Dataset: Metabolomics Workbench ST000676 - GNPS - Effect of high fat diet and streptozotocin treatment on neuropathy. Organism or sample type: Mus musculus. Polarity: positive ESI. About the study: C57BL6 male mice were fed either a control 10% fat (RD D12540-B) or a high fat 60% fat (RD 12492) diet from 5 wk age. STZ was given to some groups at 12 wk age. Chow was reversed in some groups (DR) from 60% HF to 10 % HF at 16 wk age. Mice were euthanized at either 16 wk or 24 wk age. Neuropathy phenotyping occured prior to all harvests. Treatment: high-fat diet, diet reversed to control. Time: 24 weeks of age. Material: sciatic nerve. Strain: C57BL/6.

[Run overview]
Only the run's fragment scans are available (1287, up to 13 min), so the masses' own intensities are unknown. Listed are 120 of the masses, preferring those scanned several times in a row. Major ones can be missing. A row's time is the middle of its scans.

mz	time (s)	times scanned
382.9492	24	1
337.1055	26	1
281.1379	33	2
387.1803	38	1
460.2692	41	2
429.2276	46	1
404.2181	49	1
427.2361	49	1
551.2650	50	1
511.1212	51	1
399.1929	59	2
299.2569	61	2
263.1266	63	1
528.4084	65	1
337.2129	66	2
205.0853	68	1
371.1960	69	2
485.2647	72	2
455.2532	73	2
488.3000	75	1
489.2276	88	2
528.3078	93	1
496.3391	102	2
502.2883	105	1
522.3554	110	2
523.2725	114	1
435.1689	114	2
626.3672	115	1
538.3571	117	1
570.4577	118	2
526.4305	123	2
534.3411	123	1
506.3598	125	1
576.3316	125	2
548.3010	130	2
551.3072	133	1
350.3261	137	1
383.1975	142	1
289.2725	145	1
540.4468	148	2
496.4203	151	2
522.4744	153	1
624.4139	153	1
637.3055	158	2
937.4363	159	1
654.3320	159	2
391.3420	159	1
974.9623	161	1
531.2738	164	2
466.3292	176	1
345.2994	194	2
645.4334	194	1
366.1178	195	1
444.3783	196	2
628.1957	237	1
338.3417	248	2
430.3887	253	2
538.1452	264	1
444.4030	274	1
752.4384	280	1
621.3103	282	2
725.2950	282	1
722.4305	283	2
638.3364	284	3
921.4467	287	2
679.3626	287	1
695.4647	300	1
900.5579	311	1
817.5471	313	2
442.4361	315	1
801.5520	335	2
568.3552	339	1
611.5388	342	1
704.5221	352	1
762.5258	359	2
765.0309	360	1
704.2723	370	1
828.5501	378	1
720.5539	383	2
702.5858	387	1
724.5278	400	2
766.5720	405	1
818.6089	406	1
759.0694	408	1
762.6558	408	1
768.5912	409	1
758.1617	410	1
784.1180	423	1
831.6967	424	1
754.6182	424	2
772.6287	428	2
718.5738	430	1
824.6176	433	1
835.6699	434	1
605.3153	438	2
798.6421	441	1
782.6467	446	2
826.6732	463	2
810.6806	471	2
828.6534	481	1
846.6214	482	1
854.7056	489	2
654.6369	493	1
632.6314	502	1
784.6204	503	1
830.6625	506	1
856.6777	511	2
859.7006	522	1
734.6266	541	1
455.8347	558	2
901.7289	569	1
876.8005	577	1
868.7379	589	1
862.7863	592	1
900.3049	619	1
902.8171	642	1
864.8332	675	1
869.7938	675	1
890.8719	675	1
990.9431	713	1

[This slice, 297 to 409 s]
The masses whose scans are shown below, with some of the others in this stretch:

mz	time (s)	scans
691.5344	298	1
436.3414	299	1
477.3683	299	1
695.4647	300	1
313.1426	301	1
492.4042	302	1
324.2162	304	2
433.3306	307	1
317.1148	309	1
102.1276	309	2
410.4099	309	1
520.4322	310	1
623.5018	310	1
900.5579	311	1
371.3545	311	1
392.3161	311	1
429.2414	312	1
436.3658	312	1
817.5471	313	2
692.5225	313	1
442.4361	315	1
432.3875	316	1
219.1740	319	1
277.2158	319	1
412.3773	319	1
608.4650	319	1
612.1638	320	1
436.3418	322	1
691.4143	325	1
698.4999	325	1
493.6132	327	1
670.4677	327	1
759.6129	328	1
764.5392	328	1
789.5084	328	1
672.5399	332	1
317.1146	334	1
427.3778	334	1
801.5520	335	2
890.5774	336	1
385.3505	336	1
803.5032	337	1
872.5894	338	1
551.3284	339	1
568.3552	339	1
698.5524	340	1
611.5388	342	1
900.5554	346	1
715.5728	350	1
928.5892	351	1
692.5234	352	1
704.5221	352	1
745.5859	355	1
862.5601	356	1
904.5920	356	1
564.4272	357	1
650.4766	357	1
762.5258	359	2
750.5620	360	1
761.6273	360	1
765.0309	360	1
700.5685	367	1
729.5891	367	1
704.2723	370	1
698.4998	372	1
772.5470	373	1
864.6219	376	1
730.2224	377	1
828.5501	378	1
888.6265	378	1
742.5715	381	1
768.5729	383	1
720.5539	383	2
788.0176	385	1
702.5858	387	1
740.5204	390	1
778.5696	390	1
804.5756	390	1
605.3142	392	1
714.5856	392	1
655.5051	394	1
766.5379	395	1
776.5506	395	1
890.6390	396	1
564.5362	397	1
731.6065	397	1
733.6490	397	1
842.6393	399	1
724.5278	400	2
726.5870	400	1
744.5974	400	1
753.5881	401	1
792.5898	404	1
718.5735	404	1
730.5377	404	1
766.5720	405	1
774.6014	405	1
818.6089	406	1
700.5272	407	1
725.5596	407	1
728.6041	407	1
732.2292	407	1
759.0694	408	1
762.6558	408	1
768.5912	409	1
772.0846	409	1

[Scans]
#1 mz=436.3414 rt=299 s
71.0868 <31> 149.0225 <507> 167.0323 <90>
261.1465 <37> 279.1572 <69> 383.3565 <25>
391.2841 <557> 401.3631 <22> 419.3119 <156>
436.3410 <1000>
C26H46NO4+; most likely C26H42O4 as [M+NH4]+. No structure assigned. (p = 0.94). Class: Benzene and substituted derivatives.
Assigned peaks:
- 149.0225 = C8H5O3+
- 167.0323 = C8H7O4+
- 279.1572 = C16H23O4+
- 391.2841 = C24H39O4+
- 419.3119 = C26H43O4+
- 436.3410 = precursor

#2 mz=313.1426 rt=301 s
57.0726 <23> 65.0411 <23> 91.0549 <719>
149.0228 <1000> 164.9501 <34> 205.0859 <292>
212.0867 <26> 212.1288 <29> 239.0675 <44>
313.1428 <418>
[M+H]+ of C19H20O4; probably Benzyl butyl phthalate, CCCCOC(=O)c1ccccc1C(=O)OCc1ccccc1 or a near isomer. (p = 0.72). Class: Benzene and substituted derivatives.
Assigned peaks:
- 91.0549 = C7H7+
- 149.0228 = C8H5O3+
- 205.0859 = C12H13O3+
- 313.1428 = precursor

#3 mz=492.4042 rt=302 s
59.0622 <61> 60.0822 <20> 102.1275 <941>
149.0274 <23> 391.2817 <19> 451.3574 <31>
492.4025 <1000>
Tentative composition C30H54NO4+. A better scan would help confirm this. (p = 0.72).
Assigned peaks:
- 102.1275 = C6H16N+
- 492.4025 = precursor

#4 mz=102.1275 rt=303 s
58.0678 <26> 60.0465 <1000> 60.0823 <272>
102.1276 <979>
Tentative composition C6H16N+.

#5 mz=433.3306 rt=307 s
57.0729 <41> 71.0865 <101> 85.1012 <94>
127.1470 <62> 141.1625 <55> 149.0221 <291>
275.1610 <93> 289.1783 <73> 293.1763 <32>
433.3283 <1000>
C27H45O4+; most likely C27H44O4 as [M+H]+. No structure assigned. (p = 1.00). Class: Benzene and substituted derivatives.
Assigned peaks:
- 85.1012 = C6H13+
- 127.1470 = C9H19+
- 141.1625 = C10H21+
- 149.0221 = C8H5O3+
- 289.1783 = C18H25O3+
- 433.3283 = precursor

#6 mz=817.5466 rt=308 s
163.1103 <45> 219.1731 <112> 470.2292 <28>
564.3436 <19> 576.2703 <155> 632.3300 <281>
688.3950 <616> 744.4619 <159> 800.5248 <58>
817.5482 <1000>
Tentative composition C48H73N4O7+. A better scan would help confirm this. (p = 0.71).
Assigned peaks:
- 163.1103 = C11H15O+
- 219.1731 = C15H23O+
- 576.2703 = C32H38N3O7+
- 632.3300 = C36H46N3O7+
- 688.3950 = C40H54N3O7+
- 817.5482 = precursor

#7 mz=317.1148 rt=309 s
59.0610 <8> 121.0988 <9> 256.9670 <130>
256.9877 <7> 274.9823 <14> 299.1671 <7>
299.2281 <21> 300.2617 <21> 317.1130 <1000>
Tentative composition C16H22KO4+. This ion alone may not settle the call.

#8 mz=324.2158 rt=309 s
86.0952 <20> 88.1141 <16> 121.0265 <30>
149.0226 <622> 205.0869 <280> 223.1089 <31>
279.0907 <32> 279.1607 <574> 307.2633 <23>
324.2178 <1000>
Ion formula C18H30NO4+; adduct and structure open. A better scan would help confirm this.

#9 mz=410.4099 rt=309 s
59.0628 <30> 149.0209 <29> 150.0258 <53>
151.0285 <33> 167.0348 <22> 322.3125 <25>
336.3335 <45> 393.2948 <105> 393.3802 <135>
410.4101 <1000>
Tentative composition C25H52N3O+.

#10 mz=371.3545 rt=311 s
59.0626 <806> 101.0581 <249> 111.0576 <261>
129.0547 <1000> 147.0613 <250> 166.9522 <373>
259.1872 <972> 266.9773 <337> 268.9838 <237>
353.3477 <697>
Small ions: 129.0547 C6H9O3+.

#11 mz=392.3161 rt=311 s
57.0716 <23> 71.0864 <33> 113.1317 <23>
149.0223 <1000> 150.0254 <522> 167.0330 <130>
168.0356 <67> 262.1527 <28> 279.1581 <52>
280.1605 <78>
Tentative composition C24H42NO3+. The call may need more than this one scan. (p = 0.77).
Assigned peaks:
- 149.0223 = C8H5O3+

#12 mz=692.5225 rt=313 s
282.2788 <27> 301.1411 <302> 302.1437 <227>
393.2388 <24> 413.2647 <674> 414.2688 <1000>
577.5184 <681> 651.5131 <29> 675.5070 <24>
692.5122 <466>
Tentative composition C37H75NO8P+. (p = 0.82). Class: Glycerophospholipids.
Assigned peaks:
- 413.2647 = C19H42O7P+
- 692.5122 = precursor

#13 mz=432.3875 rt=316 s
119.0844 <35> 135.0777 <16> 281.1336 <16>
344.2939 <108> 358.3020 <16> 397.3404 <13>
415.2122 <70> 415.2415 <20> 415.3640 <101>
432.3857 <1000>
Small ions: 119.0844 C9H11+.

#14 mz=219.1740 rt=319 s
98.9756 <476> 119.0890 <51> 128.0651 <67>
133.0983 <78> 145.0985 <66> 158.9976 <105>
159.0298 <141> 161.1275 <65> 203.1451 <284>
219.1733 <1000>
Ion formula C15H23O+; adduct and structure open. A better scan would help confirm this. Some main peaks are unassigned, so the spectrum may be mixed.

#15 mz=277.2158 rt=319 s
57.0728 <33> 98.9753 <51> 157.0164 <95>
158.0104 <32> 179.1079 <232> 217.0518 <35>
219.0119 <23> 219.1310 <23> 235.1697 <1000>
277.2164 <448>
Ranked ion formulas (unconfirmed): C18H29O2+, score 0.36.

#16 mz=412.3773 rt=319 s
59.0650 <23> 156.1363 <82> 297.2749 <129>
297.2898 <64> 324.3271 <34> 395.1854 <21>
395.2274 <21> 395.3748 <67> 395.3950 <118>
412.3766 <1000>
Tentative composition C25H50NO3+.

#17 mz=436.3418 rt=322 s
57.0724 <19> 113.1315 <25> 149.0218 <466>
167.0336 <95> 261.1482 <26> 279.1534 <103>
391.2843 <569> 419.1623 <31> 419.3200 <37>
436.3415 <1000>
C26H46NO4+; most likely C26H42O4 as [M+NH4]+. No structure assigned. (p = 0.94). Class: Benzene and substituted derivatives.
Assigned peaks:
- 113.1315 = C8H17+
- 149.0218 = C8H5O3+
- 167.0336 = C8H7O4+
- 391.2843 = C24H39O4+
- 436.3415 = precursor

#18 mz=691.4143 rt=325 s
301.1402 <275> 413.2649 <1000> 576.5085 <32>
Tentative composition C40H60NaO8+. (p = 0.59).
Assigned peaks:
- 301.1402 = C16H22NaO4+

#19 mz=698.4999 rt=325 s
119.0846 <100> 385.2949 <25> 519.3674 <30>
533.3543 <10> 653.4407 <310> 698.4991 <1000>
Precursor loses C2H7N to 653.4407. Small ions: 119.0846 C9H11+.

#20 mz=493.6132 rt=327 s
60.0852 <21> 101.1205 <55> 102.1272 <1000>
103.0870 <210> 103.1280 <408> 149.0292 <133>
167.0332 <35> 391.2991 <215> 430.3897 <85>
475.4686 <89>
Small ions: 103.0870 C4H11N2O+, 102.1272 C6H16N+.

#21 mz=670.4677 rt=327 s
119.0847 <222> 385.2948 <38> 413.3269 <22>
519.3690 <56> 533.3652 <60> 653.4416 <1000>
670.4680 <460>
C40H64NO7+; most likely C40H60O7 as [M+NH4]+. No structure assigned. (p = 0.79).
Assigned peaks:
- 119.0847 = C9H11+
- 653.4416 = C40H61O7+
- 670.4680 = precursor

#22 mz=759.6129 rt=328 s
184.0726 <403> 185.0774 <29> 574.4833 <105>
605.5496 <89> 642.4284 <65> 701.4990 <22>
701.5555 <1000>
Tentative composition C44H85N2NaO4P+. A better scan would help confirm this. (p = 0.66).
Assigned peaks:
- 701.5555 = C42H79NaO4P+

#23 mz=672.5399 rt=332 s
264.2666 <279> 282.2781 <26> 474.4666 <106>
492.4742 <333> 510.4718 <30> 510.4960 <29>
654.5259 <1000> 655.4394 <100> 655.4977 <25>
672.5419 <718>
Likely the lipid HexCer 32:1;O2 (C38H73NO8, [M+H]+). (p = 0.79).
Assigned peaks:
- 264.2666 = C18H34N+
- 474.4666 = C32H60NO+
- 492.4742 = C32H62NO2+
- 654.5259 = C38H72NO7+
- 672.5419 = precursor

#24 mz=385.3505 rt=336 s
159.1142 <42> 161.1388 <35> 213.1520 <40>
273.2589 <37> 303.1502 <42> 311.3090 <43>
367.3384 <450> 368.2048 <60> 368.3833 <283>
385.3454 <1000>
Precursor loses H2O to 367.3384. Small ions: 161.1388 C6H17N4O+.

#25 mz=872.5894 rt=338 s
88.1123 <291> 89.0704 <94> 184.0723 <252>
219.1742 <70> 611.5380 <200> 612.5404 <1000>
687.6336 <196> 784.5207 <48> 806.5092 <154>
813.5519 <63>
Small ions: 89.0704 C3H9N2O+, 88.1123 C5H14N+.

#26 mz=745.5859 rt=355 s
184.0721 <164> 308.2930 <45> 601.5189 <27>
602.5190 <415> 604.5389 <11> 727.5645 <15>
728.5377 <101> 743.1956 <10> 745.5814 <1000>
Tentative composition C41H82N2O7P+.

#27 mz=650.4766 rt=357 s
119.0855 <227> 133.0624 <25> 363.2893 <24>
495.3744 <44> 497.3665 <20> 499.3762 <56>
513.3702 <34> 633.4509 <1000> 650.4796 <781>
Precursor loses NH3 to 633.4509. Small ions: 119.0855 C9H11+.

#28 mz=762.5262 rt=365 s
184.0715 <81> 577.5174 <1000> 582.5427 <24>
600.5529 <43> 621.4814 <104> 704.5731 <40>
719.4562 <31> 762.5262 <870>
[M+H]+ of PS 34:1, C40H76NO10P (rule-based lipid annotation).
Assigned peaks:
- 577.5174 = C37H69O4+
- 600.5529 = C36H74NO5+
- 621.4814 = C34H70O7P+
- 762.5262 = precursor

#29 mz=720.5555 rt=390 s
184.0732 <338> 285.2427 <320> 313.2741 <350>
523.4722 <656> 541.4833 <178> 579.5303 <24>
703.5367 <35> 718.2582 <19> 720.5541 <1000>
phosphatidylcholine; PC 31:0; C39H78NO8P; [M+H]+. Only the total of carbons and double bonds is known.
Assigned peaks:
- 184.0732 = C5H15NO4P+
- 285.2427 = C17H33O3+
- 313.2741 = C19H37O3+
- 523.4722 = C33H63O4+
- 720.5541 = precursor

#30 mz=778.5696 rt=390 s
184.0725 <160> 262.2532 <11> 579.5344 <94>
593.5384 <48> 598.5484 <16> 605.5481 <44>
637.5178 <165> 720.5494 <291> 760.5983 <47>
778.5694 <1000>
Level 4: C45H81NO7P+.
Assigned peaks:
- 184.0725 = C5H15NO4P+
- 579.5344 = C37H71O4+
- 605.5481 = C39H73O4+
- 778.5694 = precursor

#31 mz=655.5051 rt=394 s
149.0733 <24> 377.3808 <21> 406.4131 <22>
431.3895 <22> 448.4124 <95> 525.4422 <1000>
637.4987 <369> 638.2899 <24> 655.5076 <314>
Tentative composition C37H71N2O5S+. (p = 0.53).
Assigned peaks:
- 448.4124 = C29H54NO2+
- 637.4987 = C37H69N2O4S+
- 655.5076 = precursor

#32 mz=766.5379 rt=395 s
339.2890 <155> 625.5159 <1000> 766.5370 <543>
phosphatidylethanolamine; PE 38:5; C43H76NO8P; [M+H]+.
Assigned peaks:
- 339.2890 = C21H39O3+
- 625.5159 = C41H69O4+
- 766.5370 = precursor

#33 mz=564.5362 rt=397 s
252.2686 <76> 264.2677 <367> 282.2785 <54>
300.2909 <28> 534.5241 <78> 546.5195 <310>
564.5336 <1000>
The fragments point to ceramide: Cer 18:1;O2/18:1, C36H69NO3, [M+H]+. Double-bond positions are not determined.
Assigned peaks:
- 252.2686 = C17H34N+
- 264.2677 = C18H34N+
- 282.2785 = C18H36NO+
- 534.5241 = C35H68NO2+
- 546.5195 = C36H68NO2+
- 564.5336 = precursor

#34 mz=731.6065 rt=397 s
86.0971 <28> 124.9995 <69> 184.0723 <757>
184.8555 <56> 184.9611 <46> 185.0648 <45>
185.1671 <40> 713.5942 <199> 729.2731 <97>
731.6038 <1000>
sphingomyelin; SM 36:1;O2; C41H83N2O6P; [M+H]+. Sum composition; the individual chains are not resolved.
Assigned peaks:
- 124.9995 = C2H6O4P+
- 184.0723 = C5H15NO4P+
- 713.5942 = C41H82N2O5P+
- 731.6038 = precursor

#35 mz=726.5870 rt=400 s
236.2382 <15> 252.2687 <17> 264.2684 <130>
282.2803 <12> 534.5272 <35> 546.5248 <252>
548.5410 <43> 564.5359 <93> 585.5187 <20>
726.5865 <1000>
Lipid: HexCer 18:1;O2/18:1 (C42H79NO8, [M+H]+). Double-bond positions are not determined.
Assigned peaks:
- 252.2687 = C17H34N+
- 264.2684 = C18H34N+
- 546.5248 = C36H68NO2+
- 548.5410 = C36H70NO2+
- 564.5359 = C36H70NO3+
- 585.5187 = C39H69O3+
- 726.5865 = precursor

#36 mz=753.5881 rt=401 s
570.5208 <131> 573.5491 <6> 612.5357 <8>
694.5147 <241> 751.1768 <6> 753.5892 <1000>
Elutes with scan 34, and together they fit one molecule, C41H83N2O6P, as [M+H]+ there and [M+Na]+ here. [M+Na]+ of SM 36:1;O2, C41H83N2O6P. (p = 0.95).
Assigned peaks:
- 694.5147 = C38H74NNaO6P+
- 753.5892 = precursor

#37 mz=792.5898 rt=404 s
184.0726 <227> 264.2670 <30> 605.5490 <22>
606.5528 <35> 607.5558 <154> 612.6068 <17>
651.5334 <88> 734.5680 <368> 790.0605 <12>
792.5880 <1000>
Level 3: PC O-38:6 | C46H82NO7P | [M+H]+. Sum composition; the individual chains are not resolved.
Assigned peaks:
- 184.0726 = C5H15NO4P+
- 264.2670 = C18H34N+
- 605.5490 = C39H73O4+
- 606.5528 = C35H77NO4P+
- 612.6068 = C42H78NO+
- 792.5880 = precursor

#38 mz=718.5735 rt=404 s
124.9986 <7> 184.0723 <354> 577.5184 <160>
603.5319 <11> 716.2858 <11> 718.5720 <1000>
Lipid: PC O-32:1 (C40H80NO7P, [M+H]+). Sum composition; the individual chains are not resolved.
Assigned peaks:
- 184.0723 = C5H15NO4P+
- 577.5184 = C37H69O4+
- 718.5720 = precursor

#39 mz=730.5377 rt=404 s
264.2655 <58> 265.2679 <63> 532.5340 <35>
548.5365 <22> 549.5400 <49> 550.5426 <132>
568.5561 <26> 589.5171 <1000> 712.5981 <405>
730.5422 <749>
[M+H]+ of PE 35:2, C40H76NO8P (rule-based lipid annotation).
Assigned peaks:
- 589.5171 = C38H69O4+
- 730.5422 = precursor

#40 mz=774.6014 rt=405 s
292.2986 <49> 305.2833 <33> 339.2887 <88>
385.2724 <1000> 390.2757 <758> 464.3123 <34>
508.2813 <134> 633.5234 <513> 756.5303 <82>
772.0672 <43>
Tentative composition C43H85NO8P+. (p = 0.77). Class: Glycerophospholipids.
Assigned peaks:
- 292.2986 = C20H38N+
- 339.2887 = C21H39O3+
- 633.5234 = C36H74O6P+

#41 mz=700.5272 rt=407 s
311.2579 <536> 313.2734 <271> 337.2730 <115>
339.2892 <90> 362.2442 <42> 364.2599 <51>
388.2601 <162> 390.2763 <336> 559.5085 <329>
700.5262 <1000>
C39H75NO7P+; most likely C39H74NO7P as [M+H]+. No structure assigned. (p = 0.93). Class: Glycerophospholipids.
Assigned peaks:
- 311.2579 = C19H35O3+
- 313.2734 = C19H37O3+
- 337.2730 = C21H37O3+
- 339.2892 = C21H39O3+
- 388.2601 = C20H39NO4P+
- 390.2763 = C20H41NO4P+
- 559.5085 = C37H67O3+
- 700.5262 = precursor

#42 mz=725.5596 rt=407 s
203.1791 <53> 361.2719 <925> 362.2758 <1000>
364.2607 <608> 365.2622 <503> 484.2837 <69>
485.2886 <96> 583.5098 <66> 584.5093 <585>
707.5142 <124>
Ranked ion formulas (unconfirmed): C41H78N2O6P+, score 0.17.

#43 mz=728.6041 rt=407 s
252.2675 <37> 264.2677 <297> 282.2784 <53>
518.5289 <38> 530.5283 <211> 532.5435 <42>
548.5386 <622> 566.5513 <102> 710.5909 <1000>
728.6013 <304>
C42H82NO8+; most likely C42H81NO8 as [M+H]+. No structure assigned. (p = 0.99). Class: Sphingolipids.
Assigned peaks:
- 264.2677 = C18H34N+
- 282.2784 = C18H36NO+
- 530.5283 = C36H68NO+
- 532.5435 = C36H70NO+
- 548.5386 = C36H70NO2+
- 566.5513 = C36H72NO3+
- 710.5909 = C42H80NO7+
- 728.6013 = precursor

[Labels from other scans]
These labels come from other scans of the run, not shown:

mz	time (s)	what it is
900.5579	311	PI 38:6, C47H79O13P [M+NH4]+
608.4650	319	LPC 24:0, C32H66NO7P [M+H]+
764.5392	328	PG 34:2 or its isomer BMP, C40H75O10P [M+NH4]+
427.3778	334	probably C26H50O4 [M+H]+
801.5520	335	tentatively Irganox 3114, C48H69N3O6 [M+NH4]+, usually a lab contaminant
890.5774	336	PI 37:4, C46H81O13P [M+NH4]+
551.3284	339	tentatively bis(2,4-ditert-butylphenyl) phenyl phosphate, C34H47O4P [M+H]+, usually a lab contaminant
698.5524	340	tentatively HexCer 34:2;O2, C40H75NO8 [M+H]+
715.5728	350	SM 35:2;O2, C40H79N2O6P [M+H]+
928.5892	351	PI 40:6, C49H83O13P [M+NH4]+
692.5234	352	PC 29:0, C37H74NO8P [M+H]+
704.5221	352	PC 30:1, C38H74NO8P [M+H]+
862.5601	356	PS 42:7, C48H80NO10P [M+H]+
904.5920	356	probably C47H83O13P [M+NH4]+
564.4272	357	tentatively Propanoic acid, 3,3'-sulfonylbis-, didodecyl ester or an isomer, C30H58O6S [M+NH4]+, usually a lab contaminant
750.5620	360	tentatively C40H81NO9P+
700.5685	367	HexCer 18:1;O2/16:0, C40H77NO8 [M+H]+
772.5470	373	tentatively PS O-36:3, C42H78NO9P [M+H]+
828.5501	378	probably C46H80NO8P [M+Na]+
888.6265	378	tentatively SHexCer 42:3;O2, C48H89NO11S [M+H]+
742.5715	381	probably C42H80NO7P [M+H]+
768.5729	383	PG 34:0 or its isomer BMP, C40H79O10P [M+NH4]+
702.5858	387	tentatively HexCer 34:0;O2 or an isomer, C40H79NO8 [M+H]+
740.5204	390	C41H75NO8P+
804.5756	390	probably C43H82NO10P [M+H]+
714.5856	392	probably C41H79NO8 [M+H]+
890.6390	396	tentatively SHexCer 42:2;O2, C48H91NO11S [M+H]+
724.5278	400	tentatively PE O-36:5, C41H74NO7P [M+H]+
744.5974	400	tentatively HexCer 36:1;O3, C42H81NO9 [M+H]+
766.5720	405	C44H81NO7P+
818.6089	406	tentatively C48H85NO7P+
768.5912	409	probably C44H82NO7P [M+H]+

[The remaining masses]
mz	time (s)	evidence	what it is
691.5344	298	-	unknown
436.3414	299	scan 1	probably C26H42O4 [M+NH4]+
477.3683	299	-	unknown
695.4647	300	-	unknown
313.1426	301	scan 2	likely Benzyl butyl phthalate or an isomer, C19H20O4 [M+H]+, usually a lab contaminant
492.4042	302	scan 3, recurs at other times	tentatively C30H54NO4+ (perhaps background, or a peak's tail)
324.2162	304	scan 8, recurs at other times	probably C18H30NO4+ (perhaps background, or a peak's tail)
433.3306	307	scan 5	probably C27H44O4 [M+H]+
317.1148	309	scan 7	tentatively C16H22KO4+
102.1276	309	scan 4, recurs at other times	tentatively C6H16N+ (perhaps background, or a peak's tail)
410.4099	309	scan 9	tentatively C25H52N3O+
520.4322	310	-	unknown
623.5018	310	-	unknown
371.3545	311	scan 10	unknown
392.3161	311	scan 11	tentatively C24H42NO3+
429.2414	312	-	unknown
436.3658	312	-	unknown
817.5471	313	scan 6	tentatively C48H73N4O7+
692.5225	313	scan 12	tentatively C37H75NO8P+
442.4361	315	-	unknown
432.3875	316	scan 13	unknown
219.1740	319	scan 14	probably C15H23O+ (the spectrum may be mixed)
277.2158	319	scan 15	unknown
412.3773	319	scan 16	tentatively C25H50NO3+
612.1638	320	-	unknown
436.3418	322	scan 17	probably C26H42O4 [M+NH4]+
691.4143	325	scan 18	tentatively C40H60NaO8+
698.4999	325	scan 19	unknown
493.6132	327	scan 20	unknown
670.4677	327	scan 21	probably C40H60O7 [M+NH4]+
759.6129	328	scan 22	tentatively C44H85N2NaO4P+
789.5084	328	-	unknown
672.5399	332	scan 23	likely HexCer 32:1;O2, C38H73NO8 [M+H]+
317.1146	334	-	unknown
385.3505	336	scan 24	unknown
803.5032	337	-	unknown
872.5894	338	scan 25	unknown
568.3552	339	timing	probably [M+NH4]+ of the molecule that gives 551.3284 (tentatively bis(2,4-ditert-butylphenyl) phenyl phosphate), usually a lab contaminant
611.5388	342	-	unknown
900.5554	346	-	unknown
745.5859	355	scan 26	tentatively C41H82N2O7P+
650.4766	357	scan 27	unknown
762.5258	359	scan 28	PS 34:1, C40H76NO10P [M+H]+
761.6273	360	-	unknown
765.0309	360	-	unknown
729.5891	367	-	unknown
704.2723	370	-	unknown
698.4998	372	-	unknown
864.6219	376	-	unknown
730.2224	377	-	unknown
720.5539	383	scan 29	PC 31:0, C39H78NO8P [M+H]+
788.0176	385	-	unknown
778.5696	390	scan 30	C45H81NO7P+
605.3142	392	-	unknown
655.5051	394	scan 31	tentatively C37H71N2O5S+
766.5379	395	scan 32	PE 38:5, C43H76NO8P [M+H]+
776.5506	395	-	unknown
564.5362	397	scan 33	Cer 18:1;O2/18:1, C36H69NO3 [M+H]+
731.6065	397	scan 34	SM 36:1;O2, C41H83N2O6P [M+H]+
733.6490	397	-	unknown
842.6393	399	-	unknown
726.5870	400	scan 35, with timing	HexCer 18:1;O2/18:1, C42H79NO8 [M+H]+, though it may just be [M+H-H2O]+ of the molecule that gives 744.5974 (tentatively HexCer 36:1;O3)
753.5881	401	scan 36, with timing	probably [M+Na]+ of the molecule that gives 731.6065 (SM 36:1;O2)
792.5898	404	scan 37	PC O-38:6, C46H82NO7P [M+H]+
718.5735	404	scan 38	PC O-32:1, C40H80NO7P [M+H]+
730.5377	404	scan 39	PE 35:2, C40H76NO8P [M+H]+
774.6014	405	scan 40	tentatively C43H85NO8P+
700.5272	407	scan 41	probably C39H74NO7P [M+H]+
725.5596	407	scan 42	unknown
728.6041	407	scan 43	probably C42H81NO8 [M+H]+
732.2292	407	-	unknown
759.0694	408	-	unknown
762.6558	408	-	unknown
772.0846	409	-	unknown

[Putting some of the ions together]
- At 339 s, 2 masses probably come from one molecule, tentatively bis(2,4-ditert-butylphenyl) phenyl phosphate (C34H47O4P), usually a lab contaminant: 551.3284 [M+H]+ and 568.3552 [M+NH4]+.
- At 397 s, 2 masses probably come from one molecule, SM 36:1;O2 (C41H83N2O6P): 731.6065 [M+H]+ and 753.5881 [M+Na]+.